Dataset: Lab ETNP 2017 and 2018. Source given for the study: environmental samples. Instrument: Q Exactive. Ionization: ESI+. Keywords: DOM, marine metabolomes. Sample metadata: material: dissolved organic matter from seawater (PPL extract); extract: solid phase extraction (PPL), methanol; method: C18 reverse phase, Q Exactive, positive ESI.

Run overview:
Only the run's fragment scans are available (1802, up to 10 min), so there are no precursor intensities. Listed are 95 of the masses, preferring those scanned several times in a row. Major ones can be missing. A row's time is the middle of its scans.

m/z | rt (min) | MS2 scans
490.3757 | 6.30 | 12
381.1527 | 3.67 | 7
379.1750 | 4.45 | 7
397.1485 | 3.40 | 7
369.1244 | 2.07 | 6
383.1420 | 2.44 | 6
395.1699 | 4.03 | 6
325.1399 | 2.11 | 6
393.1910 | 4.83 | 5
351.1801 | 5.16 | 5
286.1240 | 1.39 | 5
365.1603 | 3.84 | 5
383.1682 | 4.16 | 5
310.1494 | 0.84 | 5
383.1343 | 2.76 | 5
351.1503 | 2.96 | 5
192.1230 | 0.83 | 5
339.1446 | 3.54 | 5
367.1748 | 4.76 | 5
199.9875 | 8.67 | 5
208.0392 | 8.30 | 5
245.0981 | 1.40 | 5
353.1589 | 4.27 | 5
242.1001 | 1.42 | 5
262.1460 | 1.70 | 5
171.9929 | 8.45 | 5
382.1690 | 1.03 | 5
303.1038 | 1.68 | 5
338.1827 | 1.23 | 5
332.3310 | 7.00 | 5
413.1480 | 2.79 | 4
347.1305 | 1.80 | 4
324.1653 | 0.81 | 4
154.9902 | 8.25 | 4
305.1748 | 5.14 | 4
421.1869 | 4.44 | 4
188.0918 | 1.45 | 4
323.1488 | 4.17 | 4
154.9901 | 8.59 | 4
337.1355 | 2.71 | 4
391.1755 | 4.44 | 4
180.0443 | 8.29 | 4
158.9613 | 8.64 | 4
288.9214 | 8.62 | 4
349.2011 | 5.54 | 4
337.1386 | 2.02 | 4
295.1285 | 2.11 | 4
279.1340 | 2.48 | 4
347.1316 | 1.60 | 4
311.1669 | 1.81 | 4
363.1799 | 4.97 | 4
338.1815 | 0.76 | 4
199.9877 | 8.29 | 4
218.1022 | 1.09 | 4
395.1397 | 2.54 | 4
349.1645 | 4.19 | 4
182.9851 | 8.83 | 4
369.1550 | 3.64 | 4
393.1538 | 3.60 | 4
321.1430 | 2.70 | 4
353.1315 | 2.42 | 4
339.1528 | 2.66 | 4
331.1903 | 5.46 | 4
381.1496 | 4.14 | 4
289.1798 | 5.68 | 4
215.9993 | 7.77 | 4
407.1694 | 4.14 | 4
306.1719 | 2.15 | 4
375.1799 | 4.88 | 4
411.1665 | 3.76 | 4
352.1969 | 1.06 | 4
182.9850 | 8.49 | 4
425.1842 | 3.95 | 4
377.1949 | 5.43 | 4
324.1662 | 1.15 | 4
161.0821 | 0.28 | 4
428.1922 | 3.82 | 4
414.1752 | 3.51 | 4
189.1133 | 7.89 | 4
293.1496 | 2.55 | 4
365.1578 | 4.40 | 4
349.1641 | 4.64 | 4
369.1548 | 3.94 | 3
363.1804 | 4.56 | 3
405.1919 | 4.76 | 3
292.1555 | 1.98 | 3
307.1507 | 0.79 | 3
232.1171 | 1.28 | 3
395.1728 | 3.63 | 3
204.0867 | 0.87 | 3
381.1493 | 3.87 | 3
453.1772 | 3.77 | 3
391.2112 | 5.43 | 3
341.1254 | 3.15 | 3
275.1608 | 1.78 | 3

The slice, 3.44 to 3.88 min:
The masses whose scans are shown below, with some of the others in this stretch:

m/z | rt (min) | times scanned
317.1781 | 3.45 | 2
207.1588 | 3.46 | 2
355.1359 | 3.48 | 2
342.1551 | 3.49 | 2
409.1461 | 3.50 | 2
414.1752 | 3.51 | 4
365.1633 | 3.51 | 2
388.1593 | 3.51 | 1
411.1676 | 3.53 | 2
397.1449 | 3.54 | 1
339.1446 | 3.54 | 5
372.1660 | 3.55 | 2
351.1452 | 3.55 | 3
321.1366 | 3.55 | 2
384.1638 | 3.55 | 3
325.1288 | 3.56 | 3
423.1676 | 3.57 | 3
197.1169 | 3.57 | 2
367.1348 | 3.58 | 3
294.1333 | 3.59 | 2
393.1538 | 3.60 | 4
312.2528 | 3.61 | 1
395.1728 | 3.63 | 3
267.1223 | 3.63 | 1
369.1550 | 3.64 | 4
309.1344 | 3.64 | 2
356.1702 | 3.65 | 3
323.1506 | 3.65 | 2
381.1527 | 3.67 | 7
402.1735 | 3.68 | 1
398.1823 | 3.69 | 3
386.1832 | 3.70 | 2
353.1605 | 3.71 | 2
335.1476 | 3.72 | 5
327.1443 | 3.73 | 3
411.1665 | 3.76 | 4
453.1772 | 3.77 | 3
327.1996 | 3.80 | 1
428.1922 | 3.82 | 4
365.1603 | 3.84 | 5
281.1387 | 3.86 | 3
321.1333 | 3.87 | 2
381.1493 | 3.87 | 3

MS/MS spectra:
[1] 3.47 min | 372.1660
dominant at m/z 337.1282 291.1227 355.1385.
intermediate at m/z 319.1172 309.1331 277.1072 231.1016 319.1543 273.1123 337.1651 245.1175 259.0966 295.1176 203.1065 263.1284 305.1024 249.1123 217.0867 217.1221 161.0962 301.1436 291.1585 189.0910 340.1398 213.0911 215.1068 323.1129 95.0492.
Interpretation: Likely formula C17H22O8 ([M+NH4]+, ion C17H26NO8+). (p = 0.96).
Peak assignments: 355.1385 C17H23O8+ loss of NH3; 340.1398 C16H22NO7+ loss of CH4O; 337.1282 C17H21O7+ loss of H2O + NH3; 323.1129 C16H19O7+; 319.1172 C17H19O6+ loss of 2 H2O + NH3; 309.1331 C16H21O6+ loss of CH5NO2; 305.1024 C16H17O6+; 295.1176 C15H19O6+ loss of C2H7NO2; 291.1227 C16H19O5+; 277.1072 C15H17O5+; 273.1123 C16H17O4+; 263.1284 C15H19O4+ loss of C2H7NO4; 259.0966 C15H15O4+; 249.1123 C14H17O4+ loss of C3H9NO4; 245.1175 C15H17O3+; 231.1016 C14H15O3+; 217.1221 C14H17O2+ loss of C3H9NO6; 215.1068 C14H15O2+; 213.0911 C14H13O2+; 203.1065 C13H15O2+ loss of C4H11NO6; 189.0910 C12H13O2+ loss of C5H13NO6; 161.0962 C11H13O+; 95.0492 C6H7O+

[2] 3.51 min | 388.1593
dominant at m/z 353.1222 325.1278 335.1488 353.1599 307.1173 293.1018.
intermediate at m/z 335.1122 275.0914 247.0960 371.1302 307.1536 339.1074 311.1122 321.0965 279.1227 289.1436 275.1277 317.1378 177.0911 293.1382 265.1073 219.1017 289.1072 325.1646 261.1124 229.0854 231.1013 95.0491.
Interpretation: Likely formula C17H22O9 ([M+NH4]+, ion C17H26NO9+). (p = 0.98). Likely class: Prenol lipids.
Peak assignments: 353.1222 C17H21O8+ loss of H2O + NH3; 339.1074 C16H19O8+; 335.1122 C17H19O7+ loss of 2 H2O + NH3; 325.1278 C16H21O7+ loss of CH5NO2; 321.0965 C16H17O7+; 311.1122 C15H19O7+ loss of C2H7NO2; 307.1173 C16H19O6+; 293.1382 C16H21O5+ loss of CH5NO4; 293.1018 C15H17O6+; 289.1072 C16H17O5+; 279.1227 C15H19O5+ loss of C2H7NO4; 275.1277 C16H19O4+; 275.0914 C15H15O5+; 265.1073 C14H17O5+ loss of C3H9NO4; 261.1124 C15H17O4+; 247.0960 C14H15O4+; 231.1013 C14H15O3+; 229.0854 C14H13O3+; 219.1017 C13H15O3+ loss of C4H11NO6; 177.0911 C11H13O2+; 95.0491 C6H7O+

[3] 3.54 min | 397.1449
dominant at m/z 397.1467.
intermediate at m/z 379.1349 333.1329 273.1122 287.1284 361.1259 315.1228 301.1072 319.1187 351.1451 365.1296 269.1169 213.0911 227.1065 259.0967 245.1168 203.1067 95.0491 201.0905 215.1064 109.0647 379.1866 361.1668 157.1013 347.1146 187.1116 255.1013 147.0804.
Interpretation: Likely calcium adduct ion: CaC14H31NO7S+. (p = 0.70)

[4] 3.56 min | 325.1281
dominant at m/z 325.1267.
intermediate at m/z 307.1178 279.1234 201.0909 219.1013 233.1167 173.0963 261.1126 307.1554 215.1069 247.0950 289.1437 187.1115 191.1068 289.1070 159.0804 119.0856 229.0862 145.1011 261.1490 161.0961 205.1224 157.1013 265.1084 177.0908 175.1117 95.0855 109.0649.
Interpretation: The ion is C16H21O7+. (p = 1.00).
Peak assignments: 325.1267 C16H21O7+ precursor; 307.1178 C16H19O6+ loss of H2O; 289.1070 C16H17O5+ loss of 2 H2O; 279.1234 C15H19O5+ loss of CH2O2; 265.1084 C14H17O5+ loss of C2H4O2; 261.1126 C15H17O4+ loss of CH2O2 + H2O; 233.1167 C14H17O3+ loss of C2H4O4; 229.0862 C14H13O3+; 219.1013 C13H15O3+ loss of C3H6O4; 215.1069 C14H15O2+ loss of C2H6O5; 205.1224 C13H17O2+ loss of C3H4O5; 201.0909 C13H13O2+ loss of C3H8O5; 191.1068 C12H15O2+ loss of C4H6O5; 187.1115 C13H15O+ loss of C3H6O6; 177.0908 C11H13O2+ loss of C5H8O5; 175.1117 C12H15O+ loss of C4H6O6; 173.0963 C12H13O+ loss of C4H8O6; 161.0961 C11H13O+ loss of C5H8O6; 159.0804 C11H11O+ loss of C5H10O6; 157.1013 C12H13+ loss of C4H8O7; 145.1011 C11H13+ loss of C5H8O7; 119.0856 C9H11+; 109.0649 C7H9O+; 95.0855 C7H11+

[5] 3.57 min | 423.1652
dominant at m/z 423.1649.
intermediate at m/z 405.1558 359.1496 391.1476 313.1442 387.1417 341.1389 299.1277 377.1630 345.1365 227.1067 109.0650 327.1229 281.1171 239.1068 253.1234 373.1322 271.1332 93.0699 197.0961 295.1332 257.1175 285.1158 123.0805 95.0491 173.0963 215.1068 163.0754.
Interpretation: Likely formula C21H26O9 ([M+H]+, ion C21H27O9+). (p = 0.83).
Peak assignments: 423.1649 C21H27O9+ precursor; 405.1558 C21H25O8+ loss of H2O; 359.1496 C20H23O6+ loss of CH2O2 + H2O; 341.1389 C20H21O5+; 327.1229 C19H19O5+; 313.1442 C19H21O4+ loss of C2H6O5; 299.1277 C18H19O4+ loss of C3H8O5; 295.1332 C19H19O3+; 281.1171 C18H17O3+; 271.1332 C17H19O3+ loss of C4H8O6; 257.1175 C16H17O3+ loss of C5H10O6; 253.1234 C17H17O2+ loss of C4H10O7; 239.1068 C16H15O2+ loss of C5H12O7; 227.1067 C15H15O2+ loss of C6H12O7; 215.1068 C14H15O2+; 197.0961 C14H13O+; 173.0963 C12H13O+; 163.0754 C10H11O2+; 123.0805 C8H11O+; 109.0650 C7H9O+; 95.0491 C6H7O+; 93.0699 C7H9+

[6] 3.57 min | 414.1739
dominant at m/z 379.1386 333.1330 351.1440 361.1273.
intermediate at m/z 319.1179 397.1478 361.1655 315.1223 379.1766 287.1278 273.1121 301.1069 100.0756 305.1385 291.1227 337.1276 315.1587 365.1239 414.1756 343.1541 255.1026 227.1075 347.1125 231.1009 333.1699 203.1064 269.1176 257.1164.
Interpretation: The ion is C19H28NO9+. (p = 1.00).
Peak assignments: 414.1756 C19H28NO9+ precursor; 397.1478 C19H25O9+ loss of NH3; 379.1386 C19H23O8+ loss of H2O + NH3; 365.1239 C18H21O8+; 361.1273 C19H21O7+ loss of 2 H2O + NH3; 351.1440 C18H23O7+ loss of CH5NO2; 347.1125 C18H19O7+; 337.1276 C17H21O7+ loss of C2H7NO2; 333.1330 C18H21O6+; 319.1179 C17H19O6+; 315.1223 C18H19O5+; 305.1385 C17H21O5+ loss of C2H7NO4; 301.1069 C17H17O5+; 291.1227 C16H19O5+ loss of C3H9NO4; 287.1278 C17H19O4+; 273.1121 C16H17O4+; 269.1176 C17H17O3+; 257.1164 C16H17O3+; 255.1026 C16H15O3+; 231.1009 C14H15O3+ loss of C5H13NO6; 227.1075 C15H15O2+; 203.1064 C13H15O2+

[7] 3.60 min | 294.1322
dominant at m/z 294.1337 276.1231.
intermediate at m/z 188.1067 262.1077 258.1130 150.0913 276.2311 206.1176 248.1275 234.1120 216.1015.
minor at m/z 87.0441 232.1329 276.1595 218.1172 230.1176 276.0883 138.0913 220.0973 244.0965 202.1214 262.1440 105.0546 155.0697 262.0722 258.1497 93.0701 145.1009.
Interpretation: The ion is C15H20NO5+. (p = 1.00).
Peak assignments: 294.1337 C15H20NO5+ precursor; 276.1231 C15H18NO4+ loss of H2O; 262.1077 C14H16NO4+ loss of CH4O; 258.1130 C15H16NO3+ loss of 2 H2O; 248.1275 C14H18NO3+ loss of CH2O2; 244.0965 C14H14NO3+; 234.1120 C13H16NO3+ loss of C2H4O2; 232.1329 C14H18NO2+ loss of CH2O3; 230.1176 C14H16NO2+ loss of CH2O2 + H2O; 220.0973 C12H14NO3+ loss of C3H6O2; 218.1172 C13H16NO2+ loss of C2H4O3; 216.1015 C13H14NO2+ loss of C2H6O3; 206.1176 C12H16NO2+ loss of C3H4O3; 188.1067 C12H14NO+ loss of C3H6O4; 155.0697 C8H11O3+ loss of C7H9NO2; 150.0913 C9H12NO+ loss of C6H8O4; 145.1009 C11H13+ loss of C4H7NO5; 138.0913 C8H12NO+ loss of C7H8O4; 105.0546 C4H9O3+ loss of C11H11NO2; 93.0701 C7H9+; 87.0441 C4H7O2+

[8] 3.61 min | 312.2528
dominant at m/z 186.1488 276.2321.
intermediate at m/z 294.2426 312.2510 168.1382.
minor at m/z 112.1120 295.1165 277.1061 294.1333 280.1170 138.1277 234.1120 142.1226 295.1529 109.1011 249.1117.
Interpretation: Likely formula C18H33NO3 ([M+H]+, ion C18H34NO3+). (p = 0.85).
Peak assignments: 312.2510 C18H34NO3+ precursor; 294.2426 C18H32NO2+ loss of H2O; 276.2321 C18H30NO+ loss of 2 H2O; 186.1488 C10H20NO2+ loss of C8H14O; 168.1382 C10H18NO+ loss of C8H16O2; 138.1277 C9H16N+ loss of C9H18O3; 112.1120 C7H14N+

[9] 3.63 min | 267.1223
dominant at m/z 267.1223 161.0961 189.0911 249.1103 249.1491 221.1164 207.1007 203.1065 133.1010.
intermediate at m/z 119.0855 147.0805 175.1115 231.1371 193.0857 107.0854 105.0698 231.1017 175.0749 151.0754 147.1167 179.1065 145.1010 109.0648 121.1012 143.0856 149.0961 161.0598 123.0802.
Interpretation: The ion is C14H19O5+. (p = 0.99).
Possible structures for C14H18O5 [M+H]+ (probability): CC1C(=O)OC2C(=O)C3(CCC(=O)O3)C(C)CCC12, p=0.10; not listed, p=0.90
Peak assignments: 267.1223 C14H19O5+ precursor; 231.1017 C14H15O3+ loss of 2 H2O; 221.1164 C13H17O3+ loss of CH2O2; 207.1007 C12H15O3+ loss of C2H4O2; 203.1065 C13H15O2+ loss of CH2O2 + H2O; 193.0857 C11H13O3+ loss of C3H6O2; 189.0911 C12H13O2+ loss of C2H6O3; 179.1065 C11H15O2+ loss of C3H4O3; 175.1115 C12H15O+ loss of C2H4O4; 175.0749 C11H11O2+ loss of C3H8O3; 161.0961 C11H13O+ loss of C3H6O4; 161.0598 C10H9O2+ loss of C4H10O3; 151.0754 C9H11O2+ loss of C5H8O3; 149.0961 C10H13O+ loss of C4H6O4; 147.1167 C11H15+ loss of C3H4O5; 147.0805 C10H11O+ loss of C4H8O4; 145.1010 C11H13+ loss of C3H6O5; 143.0856 C11H11+ loss of C3H8O5; 133.1010 C10H13+ loss of C4H6O5; 123.0802 C8H11O+ loss of C6H8O4; 121.1012 C9H13+ loss of C5H6O5; 119.0855 C9H11+ loss of C5H8O5; 109.0648 C7H9O+ loss of C7H10O4; 107.0854 C8H11+ loss of C6H8O5; 105.0698 C8H9+ loss of C6H10O5

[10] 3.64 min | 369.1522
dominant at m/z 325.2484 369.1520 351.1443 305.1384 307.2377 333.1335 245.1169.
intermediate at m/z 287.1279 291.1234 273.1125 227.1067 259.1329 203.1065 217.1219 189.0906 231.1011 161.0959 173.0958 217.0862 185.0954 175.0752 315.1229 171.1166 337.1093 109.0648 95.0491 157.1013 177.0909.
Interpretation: By mass alone: 171.1166 C13H15+, 157.1013 C12H13+, 109.0648 C7H9O+, 95.0491 C6H7O+. No formula scored well. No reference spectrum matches.

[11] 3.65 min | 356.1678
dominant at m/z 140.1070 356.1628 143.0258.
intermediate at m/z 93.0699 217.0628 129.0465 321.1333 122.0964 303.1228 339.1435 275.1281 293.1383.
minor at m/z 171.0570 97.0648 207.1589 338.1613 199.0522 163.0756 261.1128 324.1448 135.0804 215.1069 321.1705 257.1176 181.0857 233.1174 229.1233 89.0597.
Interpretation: Likely metal adduct ion. (p = 0.54)

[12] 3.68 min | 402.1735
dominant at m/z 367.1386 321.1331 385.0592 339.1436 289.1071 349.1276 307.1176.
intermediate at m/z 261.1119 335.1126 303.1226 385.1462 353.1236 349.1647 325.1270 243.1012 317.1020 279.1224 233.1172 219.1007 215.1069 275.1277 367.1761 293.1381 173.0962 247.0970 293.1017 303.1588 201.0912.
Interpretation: Likely formula C18H24O9 ([M+NH4]+, ion C18H28NO9+). (p = 0.96).
Peak assignments: 367.1386 C18H23O8+ loss of H2O + NH3; 353.1236 C17H21O8+; 349.1276 C18H21O7+ loss of 2 H2O + NH3; 339.1436 C17H23O7+ loss of CH5NO2; 335.1126 C17H19O7+; 325.1270 C16H21O7+ loss of C2H7NO2; 321.1331 C17H21O6+; 317.1020 C17H17O6+; 307.1176 C16H19O6+; 303.1226 C17H19O5+; 293.1381 C16H21O5+ loss of C2H7NO4; 293.1017 C15H17O6+; 289.1071 C16H17O5+; 279.1224 C15H19O5+ loss of C3H9NO4; 275.1277 C16H19O4+; 261.1119 C15H17O4+; 243.1012 C15H15O3+; 233.1172 C14H17O3+ loss of C4H11NO6; 219.1007 C13H15O3+ loss of C5H13NO6; 215.1069 C14H15O2+; 201.0912 C13H13O2+; 173.0962 C12H13O+

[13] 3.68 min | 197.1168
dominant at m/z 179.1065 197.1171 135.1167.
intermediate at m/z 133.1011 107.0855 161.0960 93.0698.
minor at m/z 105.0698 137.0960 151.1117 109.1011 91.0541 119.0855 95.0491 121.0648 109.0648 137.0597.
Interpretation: C11H16O3, seen as [M+H]+. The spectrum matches Loliolide, CC1(C)CC(O)CC2(C)OC(=O)C=C12 (MSI level 2). Isomers are not excluded.
Peak assignments: 197.1171 C11H17O3+ precursor; 179.1065 C11H15O2+ loss of H2O; 161.0960 C11H13O+ loss of 2 H2O; 151.1117 C10H15O+ loss of CH2O2; 137.0960 C9H13O+ loss of C2H4O2; 137.0597 C8H9O2+ loss of C3H8O; 135.1167 C10H15+ loss of CH2O3; 133.1011 C10H13+ loss of CH2O2 + H2O; 121.0648 C8H9O+ loss of C3H8O2; 119.0855 C9H11+ loss of C2H6O3; 109.1011 C8H13+ loss of C3H4O3; 109.0648 C7H9O+ loss of C4H8O2; 107.0855 C8H11+ loss of C3H6O3; 105.0698 C8H9+ loss of C3H8O3; 95.0491 C6H7O+ loss of C5H10O2; 93.0698 C7H9+ loss of C4H8O3; 91.0541 C7H7+ loss of C4H10O3

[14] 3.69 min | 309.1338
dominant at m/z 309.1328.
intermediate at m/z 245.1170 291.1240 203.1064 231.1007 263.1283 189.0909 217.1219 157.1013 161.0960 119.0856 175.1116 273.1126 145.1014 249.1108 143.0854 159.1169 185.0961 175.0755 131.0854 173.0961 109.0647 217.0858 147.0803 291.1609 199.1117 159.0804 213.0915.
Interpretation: The ion is C16H21O6+. (p = 1.00).
Peak assignments: 309.1328 C16H21O6+ precursor; 291.1240 C16H19O5+ loss of H2O; 273.1126 C16H17O4+ loss of 2 H2O; 263.1283 C15H19O4+ loss of CH2O2; 245.1170 C15H17O3+ loss of CH2O2 + H2O; 231.1007 C14H15O3+ loss of C2H6O3; 217.1219 C14H17O2+ loss of C2H4O4; 217.0858 C13H13O3+ loss of C3H8O3; 213.0915 C14H13O2+; 203.1064 C13H15O2+ loss of C3H6O4; 199.1117 C14H15O+ loss of C2H6O5; 189.0909 C12H13O2+ loss of C4H8O4; 185.0961 C13H13O+ loss of C3H8O5; 175.1116 C12H15O+ loss of C4H6O5; 175.0755 C11H11O2+ loss of C5H10O4; 173.0961 C12H13O+ loss of C4H8O5; 161.0960 C11H13O+ loss of C5H8O5; 159.1169 C12H15+ loss of C4H6O6; 159.0804 C11H11O+ loss of C5H10O5; 157.1013 C12H13+ loss of C4H8O6; 147.0803 C10H11O+ loss of C6H10O5; 145.1014 C11H13+ loss of C5H8O6; 143.0854 C11H11+ loss of C5H10O6; 131.0854 C10H11+ loss of C6H10O6; 119.0856 C9H11+ loss of C7H10O6; 109.0647 C7H9O+

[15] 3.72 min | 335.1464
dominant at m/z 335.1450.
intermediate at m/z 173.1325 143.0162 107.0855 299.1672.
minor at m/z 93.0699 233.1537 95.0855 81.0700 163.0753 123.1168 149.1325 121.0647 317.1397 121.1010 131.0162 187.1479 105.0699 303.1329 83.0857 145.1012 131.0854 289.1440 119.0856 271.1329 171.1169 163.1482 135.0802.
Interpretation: By mass alone: 173.1325 C13H17+, 171.1169 C13H15+, 163.1482 C12H19+, 149.1325 C11H17+, 145.1012 C11H13+, 131.0854 C10H11+, 123.1168 C9H15+, 121.1010 C9H13+, 119.0856 C9H11+, 107.0855 C8H11+, 105.0699 C8H9+, 95.0855 C7H11+, 93.0699 C7H9+, 83.0857 C6H11+, 81.0700 C6H9+. No formula scored well. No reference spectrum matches.

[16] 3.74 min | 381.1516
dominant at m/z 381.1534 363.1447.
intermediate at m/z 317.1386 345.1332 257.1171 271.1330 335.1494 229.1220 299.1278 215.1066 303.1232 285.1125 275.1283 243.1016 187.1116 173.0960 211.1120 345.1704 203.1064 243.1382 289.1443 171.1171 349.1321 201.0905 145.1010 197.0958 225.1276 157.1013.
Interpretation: Likely formula C19H24O8 ([M+H]+, ion C19H25O8+). (p = 0.91).
Peak assignments: 381.1534 C19H25O8+ precursor; 363.1447 C19H23O7+ loss of H2O; 345.1332 C19H21O6+ loss of 2 H2O; 335.1494 C18H23O6+ loss of CH2O2; 317.1386 C18H21O5+ loss of CH2O2 + H2O; 303.1232 C17H19O5+ loss of C2H6O3; 299.1278 C18H19O4+; 289.1443 C17H21O4+ loss of C2H4O4; 285.1125 C17H17O4+; 275.1283 C16H19O4+ loss of C3H6O4; 271.1330 C17H19O3+ loss of C2H6O5; 257.1171 C16H17O3+ loss of C3H8O5; 243.1382 C16H19O2+ loss of C3H6O6; 243.1016 C15H15O3+ loss of C4H10O5; 229.1220 C15H17O2+ loss of C4H8O6; 225.1276 C16H17O+ loss of C3H8O7; 215.1066 C14H15O2+ loss of C5H10O6; 211.1120 C15H15O+ loss of C4H10O7; 203.1064 C13H15O2+ loss of C6H10O6; 201.0905 C13H13O2+ loss of C6H12O6; 197.0958 C14H13O+ loss of C5H12O7; 187.1116 C13H15O+ loss of C6H10O7; 173.0960 C12H13O+; 171.1171 C13H15+; 157.1013 C12H13+; 145.1010 C11H13+

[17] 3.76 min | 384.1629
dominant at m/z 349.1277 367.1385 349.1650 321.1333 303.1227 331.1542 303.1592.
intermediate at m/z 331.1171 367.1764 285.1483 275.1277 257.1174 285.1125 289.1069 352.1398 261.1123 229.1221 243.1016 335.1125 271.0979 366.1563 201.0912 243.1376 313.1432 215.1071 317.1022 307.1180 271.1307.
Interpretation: The ion is C18H26NO8+. (p = 1.00).
Peak assignments: 367.1385 C18H23O8+ loss of NH3; 366.1563 C18H24NO7+ loss of H2O; 352.1398 C17H22NO7+ loss of CH4O; 349.1277 C18H21O7+ loss of H2O + NH3; 335.1125 C17H19O7+; 331.1171 C18H19O6+ loss of 2 H2O + NH3; 321.1333 C17H21O6+ loss of CH5NO2; 317.1022 C17H17O6+; 307.1180 C16H19O6+ loss of C2H7NO2; 303.1227 C17H19O5+; 289.1069 C16H17O5+; 285.1125 C17H17O4+; 275.1277 C16H19O4+ loss of C2H7NO4; 271.0979 C16H15O4+; 261.1123 C15H17O4+ loss of C3H9NO4; 257.1174 C16H17O3+; 243.1376 C16H19O2+ loss of C2H7NO6; 243.1016 C15H15O3+; 229.1221 C15H17O2+ loss of C3H9NO6; 215.1071 C14H15O2+ loss of C4H11NO6; 201.0912 C13H13O2+ loss of C5H13NO6

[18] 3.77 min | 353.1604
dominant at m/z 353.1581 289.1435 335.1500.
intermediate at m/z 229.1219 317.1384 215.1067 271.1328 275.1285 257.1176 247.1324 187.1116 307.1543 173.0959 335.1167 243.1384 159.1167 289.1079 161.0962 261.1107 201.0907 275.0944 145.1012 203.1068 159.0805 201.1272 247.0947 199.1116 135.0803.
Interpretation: Likely formula C18H24O7 ([M+H]+, ion C18H25O7+). (p = 0.93).
Peak assignments: 353.1581 C18H25O7+ precursor; 335.1500 C18H23O6+ loss of H2O; 317.1384 C18H21O5+ loss of 2 H2O; 307.1543 C17H23O5+ loss of CH2O2; 289.1435 C17H21O4+ loss of CH2O2 + H2O; 289.1079 C16H17O5+; 275.1285 C16H19O4+ loss of C2H6O3; 271.1328 C17H19O3+; 257.1176 C16H17O3+; 247.1324 C15H19O3+ loss of C3H6O4; 243.1384 C16H19O2+ loss of C2H6O5; 229.1219 C15H17O2+ loss of C3H8O5; 215.1067 C14H15O2+ loss of C4H10O5; 203.1068 C13H15O2+ loss of C5H10O5; 201.1272 C14H17O+ loss of C4H8O6; 201.0907 C13H13O2+ loss of C5H12O5; 199.1116 C14H15O+ loss of C4H10O6; 187.1116 C13H15O+ loss of C5H10O6; 173.0959 C12H13O+ loss of C6H12O6; 161.0962 C11H13O+ loss of C7H12O6; 159.1167 C12H15+ loss of C6H10O7; 159.0805 C11H11O+ loss of C7H14O6; 145.1012 C11H13+; 135.0803 C9H11O+

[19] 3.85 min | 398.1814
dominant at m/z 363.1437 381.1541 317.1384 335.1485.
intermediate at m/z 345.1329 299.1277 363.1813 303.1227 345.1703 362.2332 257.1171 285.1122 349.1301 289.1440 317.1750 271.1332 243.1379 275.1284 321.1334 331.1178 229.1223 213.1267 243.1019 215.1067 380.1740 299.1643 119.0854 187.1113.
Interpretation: Likely formula C19H24O8 ([M+NH4]+, ion C19H28NO8+). (p = 0.95).
Peak assignments: 381.1541 C19H25O8+ loss of NH3; 363.1437 C19H23O7+ loss of H2O + NH3; 345.1329 C19H21O6+ loss of 2 H2O + NH3; 335.1485 C18H23O6+ loss of CH5NO2; 331.1178 C18H19O6+; 321.1334 C17H21O6+ loss of C2H7NO2; 317.1384 C18H21O5+; 303.1227 C17H19O5+; 299.1277 C18H19O4+; 289.1440 C17H21O4+ loss of C2H7NO4; 285.1122 C17H17O4+; 275.1284 C16H19O4+ loss of C3H9NO4; 271.1332 C17H19O3+; 257.1171 C16H17O3+; 243.1379 C16H19O2+ loss of C3H9NO6; 229.1223 C15H17O2+ loss of C4H11NO6; 215.1067 C14H15O2+ loss of C5H13NO6; 213.1267 C15H17O+ loss of C4H11NO7; 187.1113 C13H15O+; 119.0854 C9H11+

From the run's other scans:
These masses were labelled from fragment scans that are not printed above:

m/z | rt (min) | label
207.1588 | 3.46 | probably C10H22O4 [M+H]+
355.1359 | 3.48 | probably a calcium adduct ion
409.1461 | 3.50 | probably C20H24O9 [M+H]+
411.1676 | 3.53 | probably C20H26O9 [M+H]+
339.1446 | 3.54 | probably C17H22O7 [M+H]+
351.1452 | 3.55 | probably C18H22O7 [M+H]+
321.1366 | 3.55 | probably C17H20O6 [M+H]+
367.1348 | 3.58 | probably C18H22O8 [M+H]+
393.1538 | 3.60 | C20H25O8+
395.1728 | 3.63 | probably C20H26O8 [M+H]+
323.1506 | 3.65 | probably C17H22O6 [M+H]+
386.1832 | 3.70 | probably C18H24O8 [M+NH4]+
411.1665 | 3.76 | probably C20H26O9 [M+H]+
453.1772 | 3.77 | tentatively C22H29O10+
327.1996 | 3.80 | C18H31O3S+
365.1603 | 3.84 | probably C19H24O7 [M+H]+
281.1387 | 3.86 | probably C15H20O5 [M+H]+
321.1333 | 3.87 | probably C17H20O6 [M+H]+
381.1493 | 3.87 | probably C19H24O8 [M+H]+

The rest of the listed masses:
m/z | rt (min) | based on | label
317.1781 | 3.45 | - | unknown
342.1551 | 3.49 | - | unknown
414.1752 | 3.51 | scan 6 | C19H28NO9+
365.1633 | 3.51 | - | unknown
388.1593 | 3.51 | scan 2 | probably C17H22O9 [M+NH4]+
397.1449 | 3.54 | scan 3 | probably a calcium adduct ion
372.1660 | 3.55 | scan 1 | probably C17H22O8 [M+NH4]+
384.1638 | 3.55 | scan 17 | C18H26NO8+
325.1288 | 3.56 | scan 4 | C16H21O7+
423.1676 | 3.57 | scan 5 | probably C21H26O9 [M+H]+
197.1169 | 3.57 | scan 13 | putatively Loliolide, C11H16O3 [M+H]+
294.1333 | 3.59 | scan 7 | C15H20NO5+
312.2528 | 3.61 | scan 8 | probably C18H33NO3 [M+H]+
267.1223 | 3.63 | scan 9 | C14H19O5+
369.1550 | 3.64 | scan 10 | unknown
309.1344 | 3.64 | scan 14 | C16H21O6+
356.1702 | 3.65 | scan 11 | probably a metal adduct ion
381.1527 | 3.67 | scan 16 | probably C19H24O8 [M+H]+
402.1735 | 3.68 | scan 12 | probably C18H24O9 [M+NH4]+
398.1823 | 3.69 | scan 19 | probably C19H24O8 [M+NH4]+
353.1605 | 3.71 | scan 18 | probably C18H24O7 [M+H]+
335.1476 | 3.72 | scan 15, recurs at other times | unknown (perhaps background, or a peak's tail)
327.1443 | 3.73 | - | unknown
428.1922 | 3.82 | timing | probably [M+NH4]+ of the molecule that gives 411.1665 (C20H26O9)

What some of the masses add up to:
- At 3.76 min, 2 masses probably come from one molecule, C20H26O9: 411.1665 [M+H]+ and 428.1922 [M+NH4]+.